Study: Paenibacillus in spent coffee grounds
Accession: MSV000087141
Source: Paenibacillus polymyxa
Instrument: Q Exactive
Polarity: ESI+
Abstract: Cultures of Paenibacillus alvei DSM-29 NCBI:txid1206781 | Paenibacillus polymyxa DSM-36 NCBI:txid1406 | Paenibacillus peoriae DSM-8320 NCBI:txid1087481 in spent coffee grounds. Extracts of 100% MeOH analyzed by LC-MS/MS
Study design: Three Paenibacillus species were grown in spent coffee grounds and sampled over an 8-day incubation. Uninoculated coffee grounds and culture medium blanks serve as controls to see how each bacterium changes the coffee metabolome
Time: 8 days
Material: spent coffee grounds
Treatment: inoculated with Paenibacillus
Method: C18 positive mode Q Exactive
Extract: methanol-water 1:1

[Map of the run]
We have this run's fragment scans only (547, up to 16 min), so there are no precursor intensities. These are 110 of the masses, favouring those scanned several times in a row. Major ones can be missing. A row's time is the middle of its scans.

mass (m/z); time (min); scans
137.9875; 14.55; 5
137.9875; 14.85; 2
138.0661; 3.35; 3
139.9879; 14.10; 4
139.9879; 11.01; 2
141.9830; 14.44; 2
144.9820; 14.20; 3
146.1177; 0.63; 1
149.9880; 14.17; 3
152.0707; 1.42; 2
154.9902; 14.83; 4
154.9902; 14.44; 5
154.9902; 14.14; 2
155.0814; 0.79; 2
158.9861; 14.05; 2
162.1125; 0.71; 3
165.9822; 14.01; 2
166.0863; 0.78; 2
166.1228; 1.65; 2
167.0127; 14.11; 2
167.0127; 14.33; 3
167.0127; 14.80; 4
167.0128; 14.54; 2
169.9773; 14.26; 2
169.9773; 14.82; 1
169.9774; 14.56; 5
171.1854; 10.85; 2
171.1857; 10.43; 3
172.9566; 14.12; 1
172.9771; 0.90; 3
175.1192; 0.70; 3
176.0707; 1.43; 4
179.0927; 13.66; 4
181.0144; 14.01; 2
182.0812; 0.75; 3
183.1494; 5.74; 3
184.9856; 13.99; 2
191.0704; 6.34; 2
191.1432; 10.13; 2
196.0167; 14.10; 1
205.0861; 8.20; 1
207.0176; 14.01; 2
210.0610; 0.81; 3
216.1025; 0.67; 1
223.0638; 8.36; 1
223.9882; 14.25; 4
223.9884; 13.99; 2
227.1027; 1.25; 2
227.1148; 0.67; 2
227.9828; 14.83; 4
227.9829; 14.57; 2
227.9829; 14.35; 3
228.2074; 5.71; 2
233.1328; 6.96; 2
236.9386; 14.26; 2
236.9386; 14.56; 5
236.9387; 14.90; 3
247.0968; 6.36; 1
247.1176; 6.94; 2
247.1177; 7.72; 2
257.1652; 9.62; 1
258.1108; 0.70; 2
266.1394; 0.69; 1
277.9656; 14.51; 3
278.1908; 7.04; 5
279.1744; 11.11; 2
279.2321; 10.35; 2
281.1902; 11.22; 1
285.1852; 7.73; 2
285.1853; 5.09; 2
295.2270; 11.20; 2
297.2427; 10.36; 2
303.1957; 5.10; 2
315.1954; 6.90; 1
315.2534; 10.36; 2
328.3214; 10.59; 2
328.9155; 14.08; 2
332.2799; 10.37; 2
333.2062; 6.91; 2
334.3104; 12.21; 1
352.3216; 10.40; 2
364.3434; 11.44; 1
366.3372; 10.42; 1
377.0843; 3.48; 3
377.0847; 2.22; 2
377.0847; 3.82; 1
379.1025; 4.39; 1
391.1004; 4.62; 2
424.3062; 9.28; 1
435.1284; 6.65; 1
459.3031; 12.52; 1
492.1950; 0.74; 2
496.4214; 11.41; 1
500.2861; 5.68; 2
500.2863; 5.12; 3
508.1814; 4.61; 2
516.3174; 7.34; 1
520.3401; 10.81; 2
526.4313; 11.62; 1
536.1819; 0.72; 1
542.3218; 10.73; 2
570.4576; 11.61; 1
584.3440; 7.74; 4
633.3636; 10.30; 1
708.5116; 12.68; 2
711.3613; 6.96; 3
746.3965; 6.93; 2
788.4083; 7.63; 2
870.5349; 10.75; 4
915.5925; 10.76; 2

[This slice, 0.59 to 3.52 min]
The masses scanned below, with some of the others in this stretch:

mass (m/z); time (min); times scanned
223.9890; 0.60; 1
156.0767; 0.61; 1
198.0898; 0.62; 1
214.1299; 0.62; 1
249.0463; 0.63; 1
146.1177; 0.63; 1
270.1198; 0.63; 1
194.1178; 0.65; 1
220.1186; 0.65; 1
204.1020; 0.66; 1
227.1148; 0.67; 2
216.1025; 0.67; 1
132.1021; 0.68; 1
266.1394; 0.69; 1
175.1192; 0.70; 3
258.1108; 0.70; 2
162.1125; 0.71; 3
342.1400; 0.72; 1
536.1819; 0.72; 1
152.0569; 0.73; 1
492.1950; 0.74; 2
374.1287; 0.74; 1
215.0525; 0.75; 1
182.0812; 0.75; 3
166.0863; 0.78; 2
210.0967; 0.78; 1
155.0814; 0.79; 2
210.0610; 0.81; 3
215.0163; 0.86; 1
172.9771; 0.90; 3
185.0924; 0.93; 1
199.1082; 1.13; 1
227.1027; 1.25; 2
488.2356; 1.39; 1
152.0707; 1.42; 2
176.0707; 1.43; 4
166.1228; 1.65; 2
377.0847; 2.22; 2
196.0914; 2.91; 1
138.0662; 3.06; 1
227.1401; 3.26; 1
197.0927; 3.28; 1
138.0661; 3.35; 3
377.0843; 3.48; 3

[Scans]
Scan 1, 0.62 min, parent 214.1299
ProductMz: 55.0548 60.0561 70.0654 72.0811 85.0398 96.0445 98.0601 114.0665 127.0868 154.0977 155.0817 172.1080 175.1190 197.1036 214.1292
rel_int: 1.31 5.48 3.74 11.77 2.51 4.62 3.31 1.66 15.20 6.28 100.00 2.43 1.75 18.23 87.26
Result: Likely formula C8H15N5O2 ([M+H]+, ion C8H16N5O2+). Likely class: Carboxylic acids and derivatives.
Ranked candidates for C8H15N5O2 [M+H]+:
  2-[3-[(2S)-3,6-dioxopiperazin-2-yl]propyl]guanidine, NC(N)=NCCCC1NC(=O)CNC1=O (0.43)
  CC1(C)C(=O)NC(=O)N1CCN=C(N)N (0.03)
  CN1C(=O)CNC(=O)C1CCN=C(N)N (in silico) (0.03)
  none of these (0.51)
Peak formulas, by exact mass:
  72.0811 C4H10N+
  96.0445 C5H6NO+
  127.0868 C6H11N2O+ loss of C2H5N3O
  154.0977 C7H12N3O+ loss of CH4N2O
  155.0817 C7H11N2O2+ loss of CH5N3
  197.1036 C8H13N4O2+ loss of NH3
  214.1292 C8H16N5O2+ (precursor)

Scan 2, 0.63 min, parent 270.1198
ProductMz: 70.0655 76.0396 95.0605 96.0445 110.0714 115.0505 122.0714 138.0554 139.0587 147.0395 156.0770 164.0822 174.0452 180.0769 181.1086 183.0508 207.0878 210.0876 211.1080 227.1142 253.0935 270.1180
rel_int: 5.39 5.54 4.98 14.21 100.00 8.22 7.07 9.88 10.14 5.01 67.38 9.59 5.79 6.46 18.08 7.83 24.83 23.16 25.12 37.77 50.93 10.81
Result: Likely formula C10H15N5O4 ([M+H]+, ion C10H16N5O4+). Likely class: Carboxylic acids and derivatives.
Ranked candidates for C10H15N5O4 [M+H]+:
  NC(=O)NCCC(=O)NC(Cc1c[nH]cn1)C(=O)O (in silico) (0.23)
  none of these (0.77)
Peak formulas, by exact mass:
  70.0655 C4H8N+
  76.0396 C2H6NO2+
  95.0605 C5H7N2+
  96.0445 C5H6NO+
  110.0714 C5H8N3+
  115.0505 C4H7N2O2+
  122.0714 C6H8N3+
  138.0554 C7H8NO2+
  147.0395 C4H7N2O4+
  156.0770 C6H10N3O2+
  164.0822 C8H10N3O+
  180.0769 C8H10N3O2+ loss of C2H6N2O2
  181.1086 C8H13N4O+ loss of C2H3NO3
  183.0508 C6H7N4O3+ loss of C4H9NO
  207.0878 C9H11N4O2+ loss of CH5NO2
  210.0876 C9H12N3O3+ loss of CH4N2O
  227.1142 C9H15N4O3+ loss of HNCO
  253.0935 C10H13N4O4+ loss of NH3
  270.1180 C10H16N5O4+ (precursor)

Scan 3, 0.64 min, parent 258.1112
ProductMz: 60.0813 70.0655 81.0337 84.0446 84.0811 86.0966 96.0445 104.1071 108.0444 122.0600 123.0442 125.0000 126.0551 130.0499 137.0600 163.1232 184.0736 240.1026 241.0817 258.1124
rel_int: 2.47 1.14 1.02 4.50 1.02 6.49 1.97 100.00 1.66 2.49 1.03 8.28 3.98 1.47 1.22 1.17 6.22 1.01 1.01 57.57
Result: C8H21NO6P, seen as [M]+. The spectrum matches Glycero-3-phosphocholine, C[N+](C)(C)CCOP(=O)(O)OCC(O)CO (MSI level 2). Class: Glycerophospholipids.
Peak formulas, by exact mass:
  60.0813 C3H10N+
  86.0966 C5H12N+
  104.1071 C5H14NO+
  125.0000 C2H6O4P+
  184.0736 C5H15NO4P+ loss of C3H6O2
  258.1124 C8H21NO6P+ (precursor)

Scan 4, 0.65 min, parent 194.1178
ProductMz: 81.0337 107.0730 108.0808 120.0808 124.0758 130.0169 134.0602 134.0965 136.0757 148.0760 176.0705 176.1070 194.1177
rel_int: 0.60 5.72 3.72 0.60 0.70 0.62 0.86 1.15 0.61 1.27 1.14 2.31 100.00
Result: The ion is C11H16NO2+.
Peak formulas, by exact mass:
  81.0337 C5H5O+
  107.0730 C7H9N+•
  108.0808 C7H10N+ loss of C4H6O2
  120.0808 C8H10N+ loss of C3H6O2
  124.0758 C7H10NO+ loss of C4H6O
  134.0602 C8H8NO+ loss of C3H8O
  134.0965 C9H12N+ loss of C2H4O2
  136.0757 C8H10NO+ loss of C3H6O
  148.0760 C9H10NO+ loss of C2H6O
  176.1070 C11H14NO+ loss of H2O
  194.1177 C11H16NO2+ (precursor)

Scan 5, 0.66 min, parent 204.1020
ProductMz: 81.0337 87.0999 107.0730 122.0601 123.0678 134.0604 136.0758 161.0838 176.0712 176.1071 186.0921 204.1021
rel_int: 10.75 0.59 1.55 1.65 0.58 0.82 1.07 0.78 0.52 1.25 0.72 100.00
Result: Likely formula C12H13NO2 ([M+H]+, ion C12H14NO2+).
Peak formulas, by exact mass:
  81.0337 C5H5O+
  107.0730 C7H9N+•
  122.0601 C7H8NO+ loss of C5H6O
  134.0604 C8H8NO+ loss of C4H6O
  136.0758 C8H10NO+ loss of C4H4O
  176.0712 C10H10NO2+ loss of C2H4
  176.1071 C11H14NO+ loss of CO
  186.0921 C12H12NO+ loss of H2O
  204.1021 C12H14NO2+ (precursor)

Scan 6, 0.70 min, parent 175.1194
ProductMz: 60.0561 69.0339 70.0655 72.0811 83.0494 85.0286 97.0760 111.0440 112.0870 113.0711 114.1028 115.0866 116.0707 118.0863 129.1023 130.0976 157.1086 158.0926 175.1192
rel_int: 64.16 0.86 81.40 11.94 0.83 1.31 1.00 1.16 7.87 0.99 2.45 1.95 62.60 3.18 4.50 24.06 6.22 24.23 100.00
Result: C6H14N4O2, seen as [M+H]+. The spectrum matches Arginine, C(=N)(N)NCCCC(N)C(=O)O (MSI level 2).
Peak formulas, by exact mass:
  70.0655 C4H8N+
  72.0811 C4H10N+
  112.0870 C5H10N3+ loss of CH5NO2
  113.0711 C5H9N2O+ loss of CH6N2O
  114.1028 C5H12N3+ loss of CH3NO2
  115.0866 C5H11N2O+ loss of CH4N2O
  116.0707 C5H10NO2+ (piece *CCCC(N)C(=O)O)
  130.0976 C5H12N3O+ loss of CH3NO
  157.1086 C6H13N4O+ loss of H2O
  158.0926 C6H12N3O2+ loss of NH3
  175.1192 C6H15N4O2+ (precursor)

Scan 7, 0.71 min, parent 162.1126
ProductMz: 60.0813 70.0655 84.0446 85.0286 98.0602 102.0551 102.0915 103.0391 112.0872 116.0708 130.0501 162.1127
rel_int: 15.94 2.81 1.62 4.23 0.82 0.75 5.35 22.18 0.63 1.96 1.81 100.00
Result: The ion is C7H16NO3+.
Peak formulas, by exact mass:
  60.0813 C3H10N+
  70.0655 C4H8N+ loss of C3H8O3
  84.0446 C4H6NO+
  85.0286 C4H5O2+
  102.0915 C5H12NO+ loss of C2H4O2
  103.0391 C4H7O3+ loss of C3H9N
  116.0708 C5H10NO2+ loss of C2H6O
  162.1127 C7H16NO3+ (precursor)

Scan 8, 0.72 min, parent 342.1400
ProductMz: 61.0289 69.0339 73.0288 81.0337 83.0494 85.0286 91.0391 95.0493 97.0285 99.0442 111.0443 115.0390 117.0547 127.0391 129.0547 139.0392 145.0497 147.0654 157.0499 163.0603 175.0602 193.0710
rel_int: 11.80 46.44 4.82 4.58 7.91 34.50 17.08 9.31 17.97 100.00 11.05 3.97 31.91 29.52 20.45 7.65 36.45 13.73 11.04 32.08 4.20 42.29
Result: Likely formula C12H20O10 ([M+NH4]+, ion C12H24NO10+).
Peak formulas, by exact mass:
  61.0289 C2H5O2+
  69.0339 C4H5O+
  73.0288 C3H5O2+
  81.0337 C5H5O+
  83.0494 C5H7O+
  85.0286 C4H5O2+
  91.0391 C3H7O3+
  95.0493 C6H7O+
  97.0285 C5H5O2+
  99.0442 C5H7O2+
  111.0443 C6H7O2+
  117.0547 C5H9O3+
  127.0391 C6H7O3+
  129.0547 C6H9O3+
  139.0392 C7H7O3+
  145.0497 C6H9O4+
  147.0654 C6H11O4+
  157.0499 C7H9O4+
  163.0603 C6H11O5+
  175.0602 C7H11O5+
  193.0710 C7H13O6+

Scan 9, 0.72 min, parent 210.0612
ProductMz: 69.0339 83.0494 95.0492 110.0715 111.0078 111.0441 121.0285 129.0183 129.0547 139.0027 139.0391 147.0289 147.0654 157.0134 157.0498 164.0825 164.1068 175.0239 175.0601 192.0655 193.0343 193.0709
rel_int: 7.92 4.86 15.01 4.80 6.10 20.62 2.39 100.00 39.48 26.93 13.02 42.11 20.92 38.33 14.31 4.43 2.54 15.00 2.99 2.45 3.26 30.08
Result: C6H8O7, seen as [M+NH4]+. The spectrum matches Citric acid, O=C(O)CC(O)(CC(=O)O)C(=O)O (MSI level 2).
Peak formulas, by exact mass:
  69.0339 C4H5O+
  83.0494 C5H7O+
  111.0078 C5H3O3+
  129.0183 C5H5O4+
  147.0289 C5H7O5+ loss of CH5NO2
  157.0134 C6H5O5+ loss of 2 H2O + NH3
  175.0239 C6H7O6+ loss of H2O + NH3
  193.0343 C6H9O7+ loss of NH3

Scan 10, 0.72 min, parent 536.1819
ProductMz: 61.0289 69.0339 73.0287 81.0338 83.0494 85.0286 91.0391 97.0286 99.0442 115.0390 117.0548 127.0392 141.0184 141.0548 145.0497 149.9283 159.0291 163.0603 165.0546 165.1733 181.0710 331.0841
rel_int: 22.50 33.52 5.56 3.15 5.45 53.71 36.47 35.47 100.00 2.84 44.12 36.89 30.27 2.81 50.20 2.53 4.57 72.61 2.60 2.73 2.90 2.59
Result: Likely formula C18H30O17 ([M+NH4]+, ion C18H34NO17+).
Peak formulas, by exact mass:
  61.0289 C2H5O2+
  69.0339 C4H5O+
  73.0287 C3H5O2+
  83.0494 C5H7O+
  85.0286 C4H5O2+
  91.0391 C3H7O3+
  97.0286 C5H5O2+
  99.0442 C5H7O2+
  117.0548 C5H9O3+
  127.0392 C6H7O3+
  141.0184 C6H5O4+
  145.0497 C6H9O4+
  159.0291 C6H7O5+
  163.0603 C6H11O5+

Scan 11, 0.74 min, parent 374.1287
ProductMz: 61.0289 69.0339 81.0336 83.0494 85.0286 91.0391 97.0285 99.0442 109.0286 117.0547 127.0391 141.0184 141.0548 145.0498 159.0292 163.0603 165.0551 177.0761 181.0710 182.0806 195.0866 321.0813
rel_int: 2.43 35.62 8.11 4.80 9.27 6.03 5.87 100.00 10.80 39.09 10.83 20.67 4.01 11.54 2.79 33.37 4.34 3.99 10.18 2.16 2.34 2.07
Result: The ion is C12H24NO12+.
Peak formulas, by exact mass:
  69.0339 C4H5O+
  81.0336 C5H5O+
  83.0494 C5H7O+
  85.0286 C4H5O2+
  91.0391 C3H7O3+
  97.0285 C5H5O2+
  99.0442 C5H7O2+
  109.0286 C6H5O2+
  117.0547 C5H9O3+
  127.0391 C6H7O3+
  141.0184 C6H5O4+
  141.0548 C7H9O3+
  145.0498 C6H9O4+
  163.0603 C6H11O5+
  165.0551 C9H9O3+
  181.0710 C6H13O6+

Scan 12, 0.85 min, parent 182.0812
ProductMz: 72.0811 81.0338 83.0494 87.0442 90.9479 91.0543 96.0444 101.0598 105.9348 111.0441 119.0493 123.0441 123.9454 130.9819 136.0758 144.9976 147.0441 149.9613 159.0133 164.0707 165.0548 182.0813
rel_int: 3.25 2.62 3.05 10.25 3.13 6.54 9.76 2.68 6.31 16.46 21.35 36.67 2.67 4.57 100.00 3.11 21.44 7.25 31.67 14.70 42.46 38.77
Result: Level 3: C9H11NO3 | [M+H]+ | Tyrosine or isomer | c1(O)ccc(CC(N)C(=O)O)cc1. (Carboxylic acids and derivatives).
Peak formulas, by exact mass:
  91.0543 C7H7+ loss of C2H5NO3
  119.0493 C8H7O+ loss of CH5NO2
  123.0441 C7H7O2+ loss of C2H5NO
  136.0758 C8H10NO+ loss of CH2O2
  147.0441 C9H7O2+ loss of H2O + NH3
  165.0548 C9H9O3+ loss of NH3
  182.0813 C9H12NO3+ (precursor)

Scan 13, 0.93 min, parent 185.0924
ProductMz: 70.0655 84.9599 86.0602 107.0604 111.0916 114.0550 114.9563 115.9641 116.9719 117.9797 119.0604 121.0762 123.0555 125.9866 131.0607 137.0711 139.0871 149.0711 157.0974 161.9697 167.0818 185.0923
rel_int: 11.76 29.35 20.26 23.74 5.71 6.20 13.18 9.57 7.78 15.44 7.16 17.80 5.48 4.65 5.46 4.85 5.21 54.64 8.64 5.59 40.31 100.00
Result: Likely formula C8H12N2O3 ([M+H]+, ion C8H13N2O3+).
Ranked candidates for C8H12N2O3 [M+H]+:
  4-pyrazin-2-ylbutane-1,2,3-triol, OCC(O)C(O)Cc1cnccn1 (0.40)
  3-[3-(hydroxymethyl)pyrazin-2-yl]propane-1,2-diol, OCc1nccnc1CC(O)CO (0.08)
  3-[5-(hydroxymethyl)pyrazin-2-yl]propane-1,2-diol, OCc1cnc(CC(O)CO)cn1 (0.04)
  none of these (0.48)
Peak formulas, by exact mass:
  70.0655 C4H8N+
  86.0602 C4H8NO+ loss of C4H5NO2
  107.0604 C6H7N2+ loss of C2H6O3
  111.0916 C6H11N2+ loss of C2H2O3
  114.0550 C5H8NO2+ loss of C3H5NO
  119.0604 C7H7N2+
  121.0762 C7H9N2+ loss of CH2O2 + H2O
  123.0555 C6H7N2O+ loss of C2H6O2
  131.0607 C8H7N2+ loss of 3 H2O
  137.0711 C7H9N2O+ loss of CH4O2
  139.0871 C7H11N2O+ loss of CH2O2
  149.0711 C8H9N2O+ loss of 2 H2O
  157.0974 C7H13N2O2+ loss of CO
  167.0818 C8H11N2O2+ loss of H2O
  185.0923 C8H13N2O3+ (precursor)

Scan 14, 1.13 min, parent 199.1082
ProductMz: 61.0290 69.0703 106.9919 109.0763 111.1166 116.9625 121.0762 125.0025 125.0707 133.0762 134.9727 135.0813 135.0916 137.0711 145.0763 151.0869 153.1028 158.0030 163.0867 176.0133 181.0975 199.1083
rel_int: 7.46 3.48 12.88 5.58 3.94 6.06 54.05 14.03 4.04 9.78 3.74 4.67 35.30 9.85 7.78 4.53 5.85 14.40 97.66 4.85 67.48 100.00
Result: Likely formula C9H14N2O3 ([M+H]+, ion C9H15N2O3+). Likely class: Diazines.
Ranked candidates for C9H14N2O3 [M+H]+:
  2-Methyl-3-(2',3',4'-trihydroxybutyl)pyrazine, Cc1nccnc1CC(O)C(O)CO (0.26)
  4-(6-methylpyrazin-2-yl)butane-1,2,3-triol, Cc1cncc(CC(O)C(O)CO)n1 (0.22)
  none of these (0.52)
Peak formulas, by exact mass:
  61.0290 C2H5O2+
  109.0763 C6H9N2+ loss of C3H6O3
  111.1166 C8H15+ loss of CN2O3
  121.0762 C7H9N2+ loss of C2H6O3
  125.0707 C6H9N2O+ loss of C3H6O2
  133.0762 C8H9N2+
  135.0916 C8H11N2+ loss of CH2O2 + H2O
  137.0711 C7H9N2O+ loss of C2H6O2
  145.0763 C9H9N2+ loss of 3 H2O
  151.0869 C8H11N2O+ loss of CH4O2
  153.1028 C8H13N2O+ loss of CH2O2
  163.0867 C9H11N2O+ loss of 2 H2O
  181.0975 C9H13N2O2+ loss of H2O
  199.1083 C9H15N2O3+ (precursor)

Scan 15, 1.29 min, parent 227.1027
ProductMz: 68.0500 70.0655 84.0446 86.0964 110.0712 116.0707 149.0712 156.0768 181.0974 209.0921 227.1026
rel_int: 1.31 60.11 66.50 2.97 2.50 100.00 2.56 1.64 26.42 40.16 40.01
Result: Neutral formula C10H14N2O4 ([M+H]+); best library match PyroGlu-Pro, SMILES O=C1CCC(C(=O)N2CCCC2C(=O)O)N1. (Carboxylic acids and derivatives).
Peak formulas, by exact mass:
  70.0655 C4H8N+ pyrrolinium (proline/pyrrolidine immonium)
  84.0446 C4H6NO+ (piece *C1CCC(=O)N1)
  86.0964 C5H12N+
  116.0707 C5H10NO2+
  181.0974 C9H13N2O2+ loss of CH2O2
  209.0921 C10H13N2O3+ loss of H2O
  227.1026 C10H15N2O4+ (precursor)

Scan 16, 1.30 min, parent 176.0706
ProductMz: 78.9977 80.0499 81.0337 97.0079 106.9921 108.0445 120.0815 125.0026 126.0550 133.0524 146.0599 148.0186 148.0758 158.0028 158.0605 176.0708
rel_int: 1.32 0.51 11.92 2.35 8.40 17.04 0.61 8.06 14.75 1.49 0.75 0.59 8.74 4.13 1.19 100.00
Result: The ion is C10H10NO2+.
Peak formulas, by exact mass:
  81.0337 C5H5O+ loss of C5H5NO
  108.0445 C6H6NO+ loss of C4H4O
  126.0550 C6H8NO2+ loss of C4H2
  146.0599 C9H8NO+ loss of CH2O
  148.0758 C9H10NO+ loss of CO
  158.0605 C10H8NO+ loss of H2O
  176.0708 C10H10NO2+ (precursor)

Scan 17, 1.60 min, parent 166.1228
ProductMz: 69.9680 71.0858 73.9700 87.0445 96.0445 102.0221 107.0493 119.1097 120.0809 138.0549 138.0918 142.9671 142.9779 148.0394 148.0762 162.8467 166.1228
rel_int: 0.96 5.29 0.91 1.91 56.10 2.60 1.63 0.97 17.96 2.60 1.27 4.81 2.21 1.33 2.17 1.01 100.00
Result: The ion is C10H16NO+.
Peak formulas, by exact mass:
  71.0858 C5H11+ loss of C5H5NO
  96.0445 C5H6NO+ loss of C5H10
  120.0809 C8H10N+ loss of C2H6O
  166.1228 C10H16NO+ (precursor)

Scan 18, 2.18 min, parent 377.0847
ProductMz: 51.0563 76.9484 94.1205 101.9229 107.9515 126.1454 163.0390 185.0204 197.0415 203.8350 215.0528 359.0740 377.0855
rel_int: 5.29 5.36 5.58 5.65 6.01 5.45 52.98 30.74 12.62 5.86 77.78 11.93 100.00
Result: [M+Na]+, C16H18O9, O=C(C=Cc1ccc(O)c(O)c1)OC1CC(O)(C(=O)O)CC(O)C1O, Chlorogenic Acid [level 2]. (Organooxygen compounds).
Peak formulas, by exact mass:
  163.0390 C9H7O3+ caffeoyl acylium
  185.0204 C9H6NaO3+
  197.0415 C7H10NaO5+
  215.0528 C7H12NaO6+
  359.0740 C16H16NaO8+ loss of H2O
  377.0855 C16H18NaO9+ (precursor)

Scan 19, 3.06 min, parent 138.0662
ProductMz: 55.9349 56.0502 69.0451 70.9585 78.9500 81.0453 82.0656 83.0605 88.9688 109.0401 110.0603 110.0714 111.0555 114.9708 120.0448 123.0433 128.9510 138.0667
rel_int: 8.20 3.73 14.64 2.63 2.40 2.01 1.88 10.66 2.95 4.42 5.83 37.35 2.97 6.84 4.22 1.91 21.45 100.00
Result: The ion is C6H8N3O+.
Peak formulas, by exact mass:
  56.0502 C3H6N+ loss of C3H2N2O
  69.0451 C3H5N2+ loss of C3H3NO
  81.0453 C4H5N2+ loss of C2H3NO
  82.0656 C5H8N+ loss of CN2O
  83.0605 C4H7N2+ loss of C2HNO
  109.0401 C5H5N2O+ loss of CH3N
  110.0714 C5H8N3+ loss of CO
  111.0555 C5H7N2O+ loss of HCN
  138.0667 C6H8N3O+ (precursor)

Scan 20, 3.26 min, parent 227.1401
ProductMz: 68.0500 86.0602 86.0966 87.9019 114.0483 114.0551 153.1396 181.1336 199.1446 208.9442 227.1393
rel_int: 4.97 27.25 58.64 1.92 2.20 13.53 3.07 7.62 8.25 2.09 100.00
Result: Likely formula C11H18N2O3 ([M+H]+, ion C11H19N2O3+). Likely class: Carboxylic acids and derivatives.
Ranked candidates for C11H18N2O3 [M+H]+:
  CC(C)CC1NC(=O)C2C(O)CCN2C1=O (0.27)
  cyclo(L-Leu-L-4-Hyp), CC(C)CC1NC(=O)C2CC(O)CN2C1=O (0.12)
  cyclo(2-Hydroxy-Pro-Leu), CC(C)CC1NC(=O)C2(O)CCCN2C1=O (0.09)
  CCC(C)C1NC(=O)C2C(O)CCN2C1=O (0.06)
  CC(C)CC1N=C(O)C2CCC(O)N2C1=O (0.06)
  none of these (0.40)
Peak formulas, by exact mass:
  68.0500 C4H6N+
  86.0602 C4H8NO+
  86.0966 C5H12N+
  114.0551 C5H8NO2+
  153.1396 C9H17N2+ loss of C2H2O3
  181.1336 C10H17N2O+ loss of CH2O2
  199.1446 C10H19N2O2+ loss of CO
  227.1393 C11H19N2O3+ (precursor)

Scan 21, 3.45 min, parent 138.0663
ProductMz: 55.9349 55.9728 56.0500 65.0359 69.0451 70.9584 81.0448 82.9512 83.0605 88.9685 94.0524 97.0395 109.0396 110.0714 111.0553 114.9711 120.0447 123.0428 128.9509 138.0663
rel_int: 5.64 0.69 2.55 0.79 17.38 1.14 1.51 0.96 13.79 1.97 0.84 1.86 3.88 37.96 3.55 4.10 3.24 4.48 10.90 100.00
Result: The ion is C6H8N3O+.
Peak formulas, by exact mass:
  56.0500 C3H6N+ loss of C3H2N2O
  69.0451 C3H5N2+ loss of C3H3NO
  83.0605 C4H7N2+ loss of C2HNO
  97.0395 C4H5N2O+ loss of C2H3N
  109.0396 C5H5N2O+ loss of CH3N
  110.0714 C5H8N3+ loss of CO
  111.0553 C5H7N2O+ loss of HCN
  123.0428 C5H5N3O+•
  138.0663 C6H8N3O+ (precursor)

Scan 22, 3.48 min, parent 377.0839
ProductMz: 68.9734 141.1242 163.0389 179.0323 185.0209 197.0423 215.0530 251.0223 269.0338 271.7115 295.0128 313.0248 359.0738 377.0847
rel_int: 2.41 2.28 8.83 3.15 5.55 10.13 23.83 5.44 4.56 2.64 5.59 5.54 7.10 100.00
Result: Tentative: Chlorogenic Acid (C16H18O9, [M+Na]+), O=C(C=Cc1ccc(O)c(O)c1)OC1CC(O)(C(=O)O)CC(O)C1O, or a close isomer. Compound class: Organic oxygen compounds / Organooxygen compounds.
Peak formulas, by exact mass:
  163.0389 C9H7O3+
  179.0323 C7H8NaO4+
  185.0209 C9H6NaO3+
  197.0423 C7H10NaO5+
  215.0530 C7H12NaO6+
  359.0738 C16H16NaO8+ loss of H2O
  377.0847 C16H18NaO9+ (precursor)

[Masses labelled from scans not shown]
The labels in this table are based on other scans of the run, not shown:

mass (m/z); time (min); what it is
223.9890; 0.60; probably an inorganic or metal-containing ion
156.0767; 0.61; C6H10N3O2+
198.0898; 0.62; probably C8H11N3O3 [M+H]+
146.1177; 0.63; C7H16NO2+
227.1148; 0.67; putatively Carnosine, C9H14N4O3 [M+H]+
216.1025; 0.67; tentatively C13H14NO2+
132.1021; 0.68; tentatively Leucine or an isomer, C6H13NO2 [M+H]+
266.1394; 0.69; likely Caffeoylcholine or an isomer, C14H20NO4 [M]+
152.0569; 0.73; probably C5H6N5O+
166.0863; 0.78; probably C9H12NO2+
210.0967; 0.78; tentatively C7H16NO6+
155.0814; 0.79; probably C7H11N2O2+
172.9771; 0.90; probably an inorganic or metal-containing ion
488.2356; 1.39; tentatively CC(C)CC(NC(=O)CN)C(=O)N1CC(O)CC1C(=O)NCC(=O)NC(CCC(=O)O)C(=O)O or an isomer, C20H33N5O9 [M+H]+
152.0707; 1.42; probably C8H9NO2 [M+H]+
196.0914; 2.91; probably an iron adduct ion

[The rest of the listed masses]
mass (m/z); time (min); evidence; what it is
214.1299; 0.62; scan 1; probably C8H15N5O2 [M+H]+
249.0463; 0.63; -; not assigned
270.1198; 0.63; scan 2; probably C10H15N5O4 [M+H]+
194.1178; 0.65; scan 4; C11H16NO2+
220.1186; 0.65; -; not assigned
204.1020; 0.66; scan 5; probably C12H13NO2 [M+H]+
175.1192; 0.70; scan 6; putatively Arginine, C6H14N4O2 [M+H]+
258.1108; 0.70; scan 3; putatively Glycero-3-phosphocholine, C8H21NO6P [M]+
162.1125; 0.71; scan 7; C7H16NO3+
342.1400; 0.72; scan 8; probably C12H20O10 [M+NH4]+
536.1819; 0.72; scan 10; probably C18H30O17 [M+NH4]+
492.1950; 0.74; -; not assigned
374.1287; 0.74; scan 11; C12H24NO12+
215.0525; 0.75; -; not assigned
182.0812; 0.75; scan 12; tentatively Tyrosine or an isomer, C9H11NO3 [M+H]+
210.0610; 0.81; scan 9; putatively Citric acid, C6H8O7 [M+NH4]+
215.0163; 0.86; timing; probably [M+Na]+ of the molecule that gives 210.0610 (putatively Citric acid)
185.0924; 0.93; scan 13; probably C8H12N2O3 [M+H]+
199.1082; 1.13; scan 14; probably C9H14N2O3 [M+H]+
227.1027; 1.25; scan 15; putatively PyroGlu-Pro, C10H14N2O4 [M+H]+
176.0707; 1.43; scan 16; C10H10NO2+
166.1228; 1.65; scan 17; C10H16NO+
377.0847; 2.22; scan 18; putatively Chlorogenic Acid, C16H18O9 [M+Na]+
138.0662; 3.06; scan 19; C6H8N3O+
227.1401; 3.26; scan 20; probably C11H18N2O3 [M+H]+
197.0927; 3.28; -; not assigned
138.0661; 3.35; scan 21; C6H8N3O+
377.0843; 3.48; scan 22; tentatively Chlorogenic Acid or an isomer, C16H18O9 [M+Na]+

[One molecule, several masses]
- At 0.81 min, 2 masses probably come from one molecule, putatively Citric acid (C6H8O7): 210.0610 [M+NH4]+ and 215.0163 [M+Na]+.